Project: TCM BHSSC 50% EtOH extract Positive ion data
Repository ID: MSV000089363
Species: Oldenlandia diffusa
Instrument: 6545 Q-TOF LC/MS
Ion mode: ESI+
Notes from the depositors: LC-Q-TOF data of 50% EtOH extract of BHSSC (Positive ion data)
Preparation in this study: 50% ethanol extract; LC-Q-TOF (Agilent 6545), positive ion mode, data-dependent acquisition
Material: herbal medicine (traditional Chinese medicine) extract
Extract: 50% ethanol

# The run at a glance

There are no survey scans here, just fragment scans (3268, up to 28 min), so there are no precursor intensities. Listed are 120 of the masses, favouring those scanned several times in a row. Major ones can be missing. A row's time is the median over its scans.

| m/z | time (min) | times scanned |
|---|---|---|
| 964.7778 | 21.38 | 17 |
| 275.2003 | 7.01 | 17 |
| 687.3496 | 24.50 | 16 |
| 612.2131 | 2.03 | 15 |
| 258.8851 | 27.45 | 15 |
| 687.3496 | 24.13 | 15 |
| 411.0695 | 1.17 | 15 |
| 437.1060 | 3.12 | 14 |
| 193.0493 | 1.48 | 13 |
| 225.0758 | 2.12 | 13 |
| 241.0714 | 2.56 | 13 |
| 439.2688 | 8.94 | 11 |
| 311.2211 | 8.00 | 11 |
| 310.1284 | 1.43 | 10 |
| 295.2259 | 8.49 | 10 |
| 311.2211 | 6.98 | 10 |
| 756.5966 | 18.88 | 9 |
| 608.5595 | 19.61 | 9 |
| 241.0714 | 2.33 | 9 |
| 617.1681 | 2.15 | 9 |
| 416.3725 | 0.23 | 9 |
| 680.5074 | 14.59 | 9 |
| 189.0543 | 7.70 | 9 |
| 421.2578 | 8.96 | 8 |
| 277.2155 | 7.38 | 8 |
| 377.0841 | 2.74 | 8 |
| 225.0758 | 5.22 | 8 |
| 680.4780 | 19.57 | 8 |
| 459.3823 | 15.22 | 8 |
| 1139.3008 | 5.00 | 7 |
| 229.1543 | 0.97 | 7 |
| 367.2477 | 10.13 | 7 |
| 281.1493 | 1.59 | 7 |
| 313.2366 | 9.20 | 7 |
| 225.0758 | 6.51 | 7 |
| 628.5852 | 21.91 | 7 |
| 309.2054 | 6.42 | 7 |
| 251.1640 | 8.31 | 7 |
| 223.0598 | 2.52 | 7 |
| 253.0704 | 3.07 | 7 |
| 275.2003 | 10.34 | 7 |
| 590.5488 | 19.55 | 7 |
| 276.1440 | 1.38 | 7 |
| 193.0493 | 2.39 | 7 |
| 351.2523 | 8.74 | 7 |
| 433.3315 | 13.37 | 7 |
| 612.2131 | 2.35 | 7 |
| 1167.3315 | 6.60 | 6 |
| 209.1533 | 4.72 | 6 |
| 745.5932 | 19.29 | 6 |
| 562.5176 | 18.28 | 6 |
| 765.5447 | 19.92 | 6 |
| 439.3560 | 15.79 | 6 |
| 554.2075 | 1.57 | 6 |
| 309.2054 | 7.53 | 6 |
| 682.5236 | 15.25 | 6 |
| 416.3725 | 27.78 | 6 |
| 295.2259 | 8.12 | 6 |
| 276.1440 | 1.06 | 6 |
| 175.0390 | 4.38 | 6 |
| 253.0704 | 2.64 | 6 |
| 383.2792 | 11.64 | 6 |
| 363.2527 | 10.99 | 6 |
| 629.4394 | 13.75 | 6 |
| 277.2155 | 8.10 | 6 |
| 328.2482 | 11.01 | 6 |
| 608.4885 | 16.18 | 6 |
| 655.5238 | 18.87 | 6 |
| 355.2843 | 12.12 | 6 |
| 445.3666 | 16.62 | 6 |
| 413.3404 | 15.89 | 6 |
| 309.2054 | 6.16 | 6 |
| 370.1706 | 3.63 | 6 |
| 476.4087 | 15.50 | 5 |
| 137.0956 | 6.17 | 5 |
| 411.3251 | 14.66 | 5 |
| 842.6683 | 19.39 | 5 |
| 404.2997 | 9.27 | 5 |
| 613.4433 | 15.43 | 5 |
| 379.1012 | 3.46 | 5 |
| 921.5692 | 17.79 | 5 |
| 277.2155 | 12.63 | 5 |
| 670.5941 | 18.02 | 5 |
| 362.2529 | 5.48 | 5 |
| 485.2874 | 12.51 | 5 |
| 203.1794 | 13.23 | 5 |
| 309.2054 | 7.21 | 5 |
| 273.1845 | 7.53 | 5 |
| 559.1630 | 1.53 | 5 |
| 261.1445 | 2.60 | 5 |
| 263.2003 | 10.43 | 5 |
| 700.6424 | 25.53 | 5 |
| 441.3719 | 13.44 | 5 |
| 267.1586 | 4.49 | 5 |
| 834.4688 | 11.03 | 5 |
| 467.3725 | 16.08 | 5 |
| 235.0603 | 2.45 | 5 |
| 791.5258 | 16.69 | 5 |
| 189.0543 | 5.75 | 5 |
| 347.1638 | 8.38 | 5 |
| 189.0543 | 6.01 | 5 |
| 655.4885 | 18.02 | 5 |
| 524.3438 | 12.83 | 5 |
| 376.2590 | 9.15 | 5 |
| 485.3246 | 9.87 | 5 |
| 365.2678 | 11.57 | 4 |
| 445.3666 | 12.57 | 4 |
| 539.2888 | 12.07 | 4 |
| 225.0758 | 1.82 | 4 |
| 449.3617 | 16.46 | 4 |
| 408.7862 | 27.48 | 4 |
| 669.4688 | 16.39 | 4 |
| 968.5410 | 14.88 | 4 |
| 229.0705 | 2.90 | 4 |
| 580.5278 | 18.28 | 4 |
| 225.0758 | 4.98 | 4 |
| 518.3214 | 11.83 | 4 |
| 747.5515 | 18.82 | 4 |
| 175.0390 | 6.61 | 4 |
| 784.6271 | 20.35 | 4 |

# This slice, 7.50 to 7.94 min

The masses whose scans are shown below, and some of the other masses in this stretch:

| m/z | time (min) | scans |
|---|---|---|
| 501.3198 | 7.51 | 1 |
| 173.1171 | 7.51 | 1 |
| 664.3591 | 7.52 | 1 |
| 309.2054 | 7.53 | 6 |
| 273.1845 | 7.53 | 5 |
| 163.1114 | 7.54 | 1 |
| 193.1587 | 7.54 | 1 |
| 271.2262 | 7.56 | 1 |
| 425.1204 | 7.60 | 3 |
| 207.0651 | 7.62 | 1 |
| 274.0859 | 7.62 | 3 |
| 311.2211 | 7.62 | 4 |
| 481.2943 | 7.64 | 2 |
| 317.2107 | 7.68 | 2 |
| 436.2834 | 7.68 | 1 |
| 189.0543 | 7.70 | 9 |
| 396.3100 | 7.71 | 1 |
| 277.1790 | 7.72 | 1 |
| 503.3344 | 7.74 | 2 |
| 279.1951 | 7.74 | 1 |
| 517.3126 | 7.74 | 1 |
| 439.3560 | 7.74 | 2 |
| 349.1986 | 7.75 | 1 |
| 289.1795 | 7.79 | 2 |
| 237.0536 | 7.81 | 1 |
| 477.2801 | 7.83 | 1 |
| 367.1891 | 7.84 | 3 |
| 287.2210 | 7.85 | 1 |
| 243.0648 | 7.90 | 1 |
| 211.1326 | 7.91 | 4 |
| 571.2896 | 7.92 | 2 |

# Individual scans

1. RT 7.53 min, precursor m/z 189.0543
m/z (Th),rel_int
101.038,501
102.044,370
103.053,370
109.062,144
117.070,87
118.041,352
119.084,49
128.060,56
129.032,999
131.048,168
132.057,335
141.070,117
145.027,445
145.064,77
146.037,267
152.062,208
Ion C11H9O3+, likely [M+H]+ of C11H8O3; structure open. A better scan would help confirm this. Confidence 0.82.
Fragment ions:
145.064 = C10H9O+ (loss of CO2)
145.027 = C9H5O2+ (loss of C2H4O)
132.057 = C9H8O+•
131.048 = C9H7O+ (loss of C2H2O2)
129.032 = C9H5O+ (loss of C2H4O2)
118.041 = C8H6O+•
101.038 = C8H5+ (loss of C3H4O3)

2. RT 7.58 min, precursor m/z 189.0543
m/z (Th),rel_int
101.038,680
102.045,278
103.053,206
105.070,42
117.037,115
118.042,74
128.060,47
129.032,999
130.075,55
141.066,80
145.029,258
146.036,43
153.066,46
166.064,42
Ion C11H9O3+, likely [M+H]+ of C11H8O3; structure open. A better scan would help confirm this. Confidence 0.82.
Fragment ions:
129.032 = C9H5O+ (loss of C2H4O2)
105.070 = C8H9+ (loss of C3O3)
103.053 = C8H7+ (loss of C3H2O3)
101.038 = C8H5+ (loss of C3H4O3)

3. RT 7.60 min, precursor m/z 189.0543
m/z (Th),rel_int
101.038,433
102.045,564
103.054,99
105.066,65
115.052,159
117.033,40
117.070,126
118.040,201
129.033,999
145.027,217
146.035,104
Composition C11H9O3+; not identified further. Confidence 1.00.
Fragment ions:
146.035 = C9H6O2+•
145.027 = C9H5O2+ (loss of C2H4O)
129.033 = C9H5O+ (loss of C2H4O2)
118.040 = C8H6O+•
117.070 = C9H9+ (loss of C2O3)
117.033 = C8H5O+ (loss of C3H4O2)
103.054 = C8H7+ (loss of C3H2O3)
102.045 = C8H6+•
101.038 = C8H5+ (loss of C3H4O3)

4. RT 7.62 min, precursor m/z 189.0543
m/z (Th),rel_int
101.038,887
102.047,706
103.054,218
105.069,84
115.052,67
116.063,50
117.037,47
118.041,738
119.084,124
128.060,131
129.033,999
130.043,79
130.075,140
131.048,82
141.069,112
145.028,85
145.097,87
Composition C11H9O3+; not identified further. Confidence 1.00.
Fragment ions:
145.028 = C9H5O2+ (loss of C2H4O)
131.048 = C9H7O+ (loss of C2H2O2)
129.033 = C9H5O+ (loss of C2H4O2)
118.041 = C8H6O+•
105.069 = C8H9+ (loss of C3O3)
103.054 = C8H7+ (loss of C3H2O3)
101.038 = C8H5+ (loss of C3H4O3)

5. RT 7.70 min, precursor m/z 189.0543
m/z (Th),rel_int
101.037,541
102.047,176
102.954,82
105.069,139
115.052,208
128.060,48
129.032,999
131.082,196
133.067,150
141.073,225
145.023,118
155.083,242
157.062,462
Ion C11H9O3+, likely [M+H]+ of C11H8O3; structure open.

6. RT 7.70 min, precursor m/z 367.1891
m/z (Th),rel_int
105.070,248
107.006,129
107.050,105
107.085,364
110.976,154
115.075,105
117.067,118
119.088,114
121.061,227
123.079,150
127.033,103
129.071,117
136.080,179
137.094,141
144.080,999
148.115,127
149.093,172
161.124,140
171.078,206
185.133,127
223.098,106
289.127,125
By mass alone: 144.080 C10H10N+, 115.075 C6H11O2+, 107.085 C8H11+, 105.070 C8H9+.

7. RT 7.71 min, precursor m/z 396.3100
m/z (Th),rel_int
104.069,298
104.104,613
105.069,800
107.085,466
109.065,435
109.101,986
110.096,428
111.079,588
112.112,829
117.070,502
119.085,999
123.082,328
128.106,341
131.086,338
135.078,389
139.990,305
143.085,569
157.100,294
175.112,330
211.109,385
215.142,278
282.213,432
Ion formula probably C23H42NO4+. Confidence 0.85.
Fragment ions:
215.142 = C15H19O+
175.112 = C12H15O+
157.100 = C12H13+
143.085 = C11H11+
131.086 = C10H11+
128.106 = C7H14NO+
119.085 = C9H11+
117.070 = C9H9+
112.112 = C7H14N+
110.096 = C7H12N+
109.101 = C8H13+
109.065 = C7H9O+
107.085 = C8H11+
105.069 = C8H9+

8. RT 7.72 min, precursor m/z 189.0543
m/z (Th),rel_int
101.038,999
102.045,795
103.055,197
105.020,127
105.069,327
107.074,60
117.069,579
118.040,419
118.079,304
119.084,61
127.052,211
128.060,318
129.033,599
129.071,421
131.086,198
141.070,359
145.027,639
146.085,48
Composition C11H9O3+; not identified further. Confidence 1.00.
Fragment ions:
145.027 = C9H5O2+ (loss of C2H4O)
129.033 = C9H5O+ (loss of C2H4O2)
118.040 = C8H6O+•
117.069 = C9H9+ (loss of C2O3)
105.069 = C8H9+ (loss of C3O3)
101.038 = C8H5+ (loss of C3H4O3)

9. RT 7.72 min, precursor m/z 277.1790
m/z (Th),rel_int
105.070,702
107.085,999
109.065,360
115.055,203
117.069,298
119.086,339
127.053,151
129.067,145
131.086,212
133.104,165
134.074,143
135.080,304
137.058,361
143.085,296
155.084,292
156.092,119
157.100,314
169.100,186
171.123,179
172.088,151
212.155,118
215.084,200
Composition C17H25O3+; not identified further. Confidence 0.99.
Fragment ions:
212.155 = C16H20+•
172.088 = C12H12O+•
157.100 = C12H13+
156.092 = C12H12+•
143.085 = C11H11+
137.058 = C8H9O2+
135.080 = C9H11O+
131.086 = C10H11+
117.069 = C9H9+
109.065 = C7H9O+
107.085 = C8H11+
105.070 = C8H9+
Possible structures for C17H24O3 [M+H]+ (probability):
CC(=O)OC1CC(C)=CCCC(C=O)=CC2C1C2(C)C (6%)
CC(=O)OC1CC(C)=CCCC(=O)C=CC2C1C2(C)C (3%)
C=C(C)C1CC(OCC)C(C)=CCCC2=CC1OC2=O (3%)
other (88%)

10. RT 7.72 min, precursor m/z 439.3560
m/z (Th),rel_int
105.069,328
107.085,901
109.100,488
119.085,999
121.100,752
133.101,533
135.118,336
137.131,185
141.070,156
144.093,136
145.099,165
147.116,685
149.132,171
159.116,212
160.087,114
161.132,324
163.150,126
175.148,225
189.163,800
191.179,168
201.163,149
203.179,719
Composition C30H47O2+; not identified further. Confidence 1.00.
Fragment ions:
203.179 = C15H23+
201.163 = C15H21+
191.179 = C14H23+
189.163 = C14H21+
175.148 = C13H19+
161.132 = C12H17+
160.087 = C11H12O+•
159.116 = C12H15+
149.132 = C11H17+
147.116 = C11H15+
144.093 = C11H12+•
141.070 = C11H9+
137.131 = C10H17+
119.085 = C9H11+
109.100 = C8H13+
107.085 = C8H11+
105.069 = C8H9+

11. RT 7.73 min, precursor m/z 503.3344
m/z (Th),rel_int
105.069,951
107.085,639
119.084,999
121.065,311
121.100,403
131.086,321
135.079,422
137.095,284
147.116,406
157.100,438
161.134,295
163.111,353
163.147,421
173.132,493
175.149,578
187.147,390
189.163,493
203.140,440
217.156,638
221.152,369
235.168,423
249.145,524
Ion formula probably C30H47O6+. Confidence 0.62.
Fragment ions:
235.168 = C15H23O2+
221.152 = C14H21O2+
189.163 = C14H21+
187.147 = C14H19+
173.132 = C13H17+
163.147 = C12H19+
163.111 = C11H15O+
157.100 = C12H13+
147.116 = C11H15+
137.095 = C9H13O+
135.079 = C9H11O+
131.086 = C10H11+
121.065 = C8H9O+
119.084 = C9H11+
107.085 = C8H11+
105.069 = C8H9+

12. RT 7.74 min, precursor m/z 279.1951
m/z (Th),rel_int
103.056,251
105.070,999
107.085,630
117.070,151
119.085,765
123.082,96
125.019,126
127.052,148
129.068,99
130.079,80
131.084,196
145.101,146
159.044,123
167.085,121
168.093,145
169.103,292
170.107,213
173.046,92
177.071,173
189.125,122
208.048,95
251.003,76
Composition C17H27O3+; not identified further. Confidence 0.99.
Fragment ions:
145.101 = C11H13+
131.084 = C10H11+
119.085 = C9H11+
107.085 = C8H11+
105.070 = C8H9+

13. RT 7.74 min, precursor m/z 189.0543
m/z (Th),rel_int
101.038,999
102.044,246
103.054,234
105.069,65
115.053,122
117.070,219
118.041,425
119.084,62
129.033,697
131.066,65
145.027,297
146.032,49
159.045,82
Composition C11H9O3+; not identified further. Confidence 1.00.
Fragment ions:
145.027 = C9H5O2+ (loss of C2H4O)
129.033 = C9H5O+ (loss of C2H4O2)
118.041 = C8H6O+•
117.070 = C9H9+ (loss of C2O3)
105.069 = C8H9+ (loss of C3O3)
103.054 = C8H7+ (loss of C3H2O3)
101.038 = C8H5+ (loss of C3H4O3)

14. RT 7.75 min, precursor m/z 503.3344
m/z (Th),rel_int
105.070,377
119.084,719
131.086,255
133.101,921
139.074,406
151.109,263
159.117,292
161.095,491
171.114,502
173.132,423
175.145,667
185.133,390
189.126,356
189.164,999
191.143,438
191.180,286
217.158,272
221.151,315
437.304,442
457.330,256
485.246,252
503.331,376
Ion formula probably C30H47O6+. Confidence 0.59.
Fragment ions:
503.331 = precursor
457.330 = C29H45O4+ (loss of CH2O2)
437.304 = C29H41O3+
217.158 = C15H21O+
191.143 = C13H19O+
189.126 = C13H17O+
173.132 = C13H17+
161.095 = C11H13O+
139.074 = C8H11O2+
119.084 = C9H11+
105.070 = C8H9+

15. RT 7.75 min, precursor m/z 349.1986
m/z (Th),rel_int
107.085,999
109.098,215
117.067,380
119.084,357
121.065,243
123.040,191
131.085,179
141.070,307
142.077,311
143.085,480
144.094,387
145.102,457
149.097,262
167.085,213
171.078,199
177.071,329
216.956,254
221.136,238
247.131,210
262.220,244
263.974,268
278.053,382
By mass alone: 167.085 C13H11+, 143.085 C11H11+, 141.070 C11H9+, 131.085 C10H11+, 107.085 C8H11+.

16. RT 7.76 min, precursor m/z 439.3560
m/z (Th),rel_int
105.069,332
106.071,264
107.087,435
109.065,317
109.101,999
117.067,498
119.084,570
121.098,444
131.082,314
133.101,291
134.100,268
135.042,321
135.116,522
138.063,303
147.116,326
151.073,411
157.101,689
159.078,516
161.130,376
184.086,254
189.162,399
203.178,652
Composition C30H47O2+; not identified further. Some main peaks are unassigned, so the spectrum may be mixed.

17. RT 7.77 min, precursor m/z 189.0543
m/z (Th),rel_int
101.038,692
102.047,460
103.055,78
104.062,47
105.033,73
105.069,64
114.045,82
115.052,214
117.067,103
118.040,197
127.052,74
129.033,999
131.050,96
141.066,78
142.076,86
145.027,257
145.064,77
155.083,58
Composition C11H9O3+; not identified further. Confidence 1.00.
Fragment ions:
145.064 = C10H9O+ (loss of CO2)
145.027 = C9H5O2+ (loss of C2H4O)
129.033 = C9H5O+ (loss of C2H4O2)
118.040 = C8H6O+•
105.069 = C8H9+ (loss of C3O3)
105.033 = C7H5O+ (loss of C4H4O2)
102.047 = C8H6+•
101.038 = C8H5+ (loss of C3H4O3)

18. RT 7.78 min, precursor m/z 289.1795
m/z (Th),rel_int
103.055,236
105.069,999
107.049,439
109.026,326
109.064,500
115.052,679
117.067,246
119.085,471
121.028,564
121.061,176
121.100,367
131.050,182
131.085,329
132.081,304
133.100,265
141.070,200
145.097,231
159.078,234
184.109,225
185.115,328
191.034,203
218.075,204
Ion formula probably C18H25O3+.

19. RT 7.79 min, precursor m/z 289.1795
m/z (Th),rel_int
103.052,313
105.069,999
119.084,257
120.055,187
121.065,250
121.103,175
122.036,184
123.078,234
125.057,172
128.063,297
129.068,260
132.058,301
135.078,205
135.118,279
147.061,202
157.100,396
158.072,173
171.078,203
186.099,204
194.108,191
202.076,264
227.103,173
Ion C18H25O3+, likely [M+H]+ of C18H24O3; structure open.

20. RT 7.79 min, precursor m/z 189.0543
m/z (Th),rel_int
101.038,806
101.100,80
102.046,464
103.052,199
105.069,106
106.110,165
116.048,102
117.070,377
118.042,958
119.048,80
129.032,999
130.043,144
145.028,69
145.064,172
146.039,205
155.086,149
Ion C11H9O3+, likely [M+H]+ of C11H8O3; structure open. A better scan would help confirm this. Confidence 0.82.
Fragment ions:
145.064 = C10H9O+ (loss of CO2)
145.028 = C9H5O2+ (loss of C2H4O)
129.032 = C9H5O+ (loss of C2H4O2)
119.048 = C8H7O+ (loss of C3H2O2)
118.042 = C8H6O+•
105.069 = C8H9+ (loss of C3O3)
102.046 = C8H6+•
101.038 = C8H5+ (loss of C3H4O3)

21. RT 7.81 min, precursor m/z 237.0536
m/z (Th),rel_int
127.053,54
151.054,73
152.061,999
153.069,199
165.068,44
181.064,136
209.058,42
Ion C15H9O3+, likely [M+H]+ of C15H8O3; structure open. Confidence 0.93.
Fragment ions:
209.058 = C14H9O2+ (loss of CO)
181.064 = C13H9O+ (loss of C2O2)
153.069 = C12H9+ (loss of C3O3)
152.061 = C12H8+•
151.054 = C12H7+ (loss of C3H2O3)

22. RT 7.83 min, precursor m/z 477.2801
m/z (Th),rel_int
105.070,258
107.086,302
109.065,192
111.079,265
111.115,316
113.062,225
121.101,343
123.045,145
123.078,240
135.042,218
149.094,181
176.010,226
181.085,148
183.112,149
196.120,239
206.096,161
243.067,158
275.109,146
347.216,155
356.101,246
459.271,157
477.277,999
By mass alone: 109.065 C7H9O+.

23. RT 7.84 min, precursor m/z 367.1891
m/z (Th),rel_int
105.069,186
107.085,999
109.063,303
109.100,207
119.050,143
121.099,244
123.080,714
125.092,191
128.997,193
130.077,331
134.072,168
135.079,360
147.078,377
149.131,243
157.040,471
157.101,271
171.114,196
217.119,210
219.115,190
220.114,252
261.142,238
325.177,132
Ion formula probably C23H27O4+. Confidence 0.57.
Fragment ions:
325.177 = C21H25O3+ (loss of C2H2O)
219.115 = C17H15+
157.101 = C12H13+
149.131 = C11H17+
135.079 = C9H11O+
134.072 = C9H10O+•
130.077 = C10H10+•
123.080 = C8H11O+
109.100 = C8H13+
107.085 = C8H11+
105.069 = C8H9+

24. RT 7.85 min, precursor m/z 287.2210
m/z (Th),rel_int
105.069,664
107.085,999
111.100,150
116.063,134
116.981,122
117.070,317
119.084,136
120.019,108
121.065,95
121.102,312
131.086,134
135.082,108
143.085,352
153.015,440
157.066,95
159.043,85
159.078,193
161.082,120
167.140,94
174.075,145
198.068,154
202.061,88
Composition C16H31O4+; not identified further.

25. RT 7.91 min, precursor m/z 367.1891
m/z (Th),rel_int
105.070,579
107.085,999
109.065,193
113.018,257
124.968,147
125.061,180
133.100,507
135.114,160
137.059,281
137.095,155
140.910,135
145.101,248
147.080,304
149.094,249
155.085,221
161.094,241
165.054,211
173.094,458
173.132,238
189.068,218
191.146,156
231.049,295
Ion formula probably C23H27O4+. Confidence 0.59.
Fragment ions:
189.068 = C15H9+
173.132 = C13H17+
173.094 = C12H13O+
165.054 = C9H9O3+
161.094 = C11H13O+
155.085 = C12H11+
147.080 = C10H11O+
145.101 = C11H13+
137.095 = C9H13O+
137.059 = C8H9O2+
109.065 = C7H9O+
107.085 = C8H11+
105.070 = C8H9+

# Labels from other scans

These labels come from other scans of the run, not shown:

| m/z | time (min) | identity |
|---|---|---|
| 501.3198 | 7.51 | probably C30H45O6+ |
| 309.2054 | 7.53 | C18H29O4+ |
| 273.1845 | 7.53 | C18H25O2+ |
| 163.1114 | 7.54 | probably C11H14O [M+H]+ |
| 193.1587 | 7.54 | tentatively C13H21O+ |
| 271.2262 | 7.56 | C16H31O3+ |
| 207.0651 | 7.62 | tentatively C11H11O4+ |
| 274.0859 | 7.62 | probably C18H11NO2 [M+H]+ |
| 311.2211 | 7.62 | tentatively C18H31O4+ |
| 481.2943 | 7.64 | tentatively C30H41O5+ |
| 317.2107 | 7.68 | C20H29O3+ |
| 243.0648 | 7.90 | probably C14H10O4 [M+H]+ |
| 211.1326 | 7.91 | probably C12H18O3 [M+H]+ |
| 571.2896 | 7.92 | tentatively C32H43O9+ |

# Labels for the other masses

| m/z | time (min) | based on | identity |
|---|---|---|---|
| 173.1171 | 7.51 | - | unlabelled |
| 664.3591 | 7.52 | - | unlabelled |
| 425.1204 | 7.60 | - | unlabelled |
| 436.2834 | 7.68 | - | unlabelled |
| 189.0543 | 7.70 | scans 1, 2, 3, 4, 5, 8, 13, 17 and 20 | probably C11H8O3 [M+H]+ |
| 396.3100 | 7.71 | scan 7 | tentatively C23H42NO4+ |
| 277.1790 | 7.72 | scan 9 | C17H25O3+ |
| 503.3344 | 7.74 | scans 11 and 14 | tentatively C30H47O6+ |
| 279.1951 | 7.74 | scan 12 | C17H27O3+ |
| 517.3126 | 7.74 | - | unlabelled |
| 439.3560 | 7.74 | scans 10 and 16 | C30H47O2+ |
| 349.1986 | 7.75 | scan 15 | unlabelled |
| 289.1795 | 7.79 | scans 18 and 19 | probably C18H24O3 [M+H]+ |
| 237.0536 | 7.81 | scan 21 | probably C15H8O3 [M+H]+ |
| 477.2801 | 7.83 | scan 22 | unlabelled |
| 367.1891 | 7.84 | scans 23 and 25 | tentatively C23H27O4+ |
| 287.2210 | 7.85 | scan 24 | probably C16H31O4+ |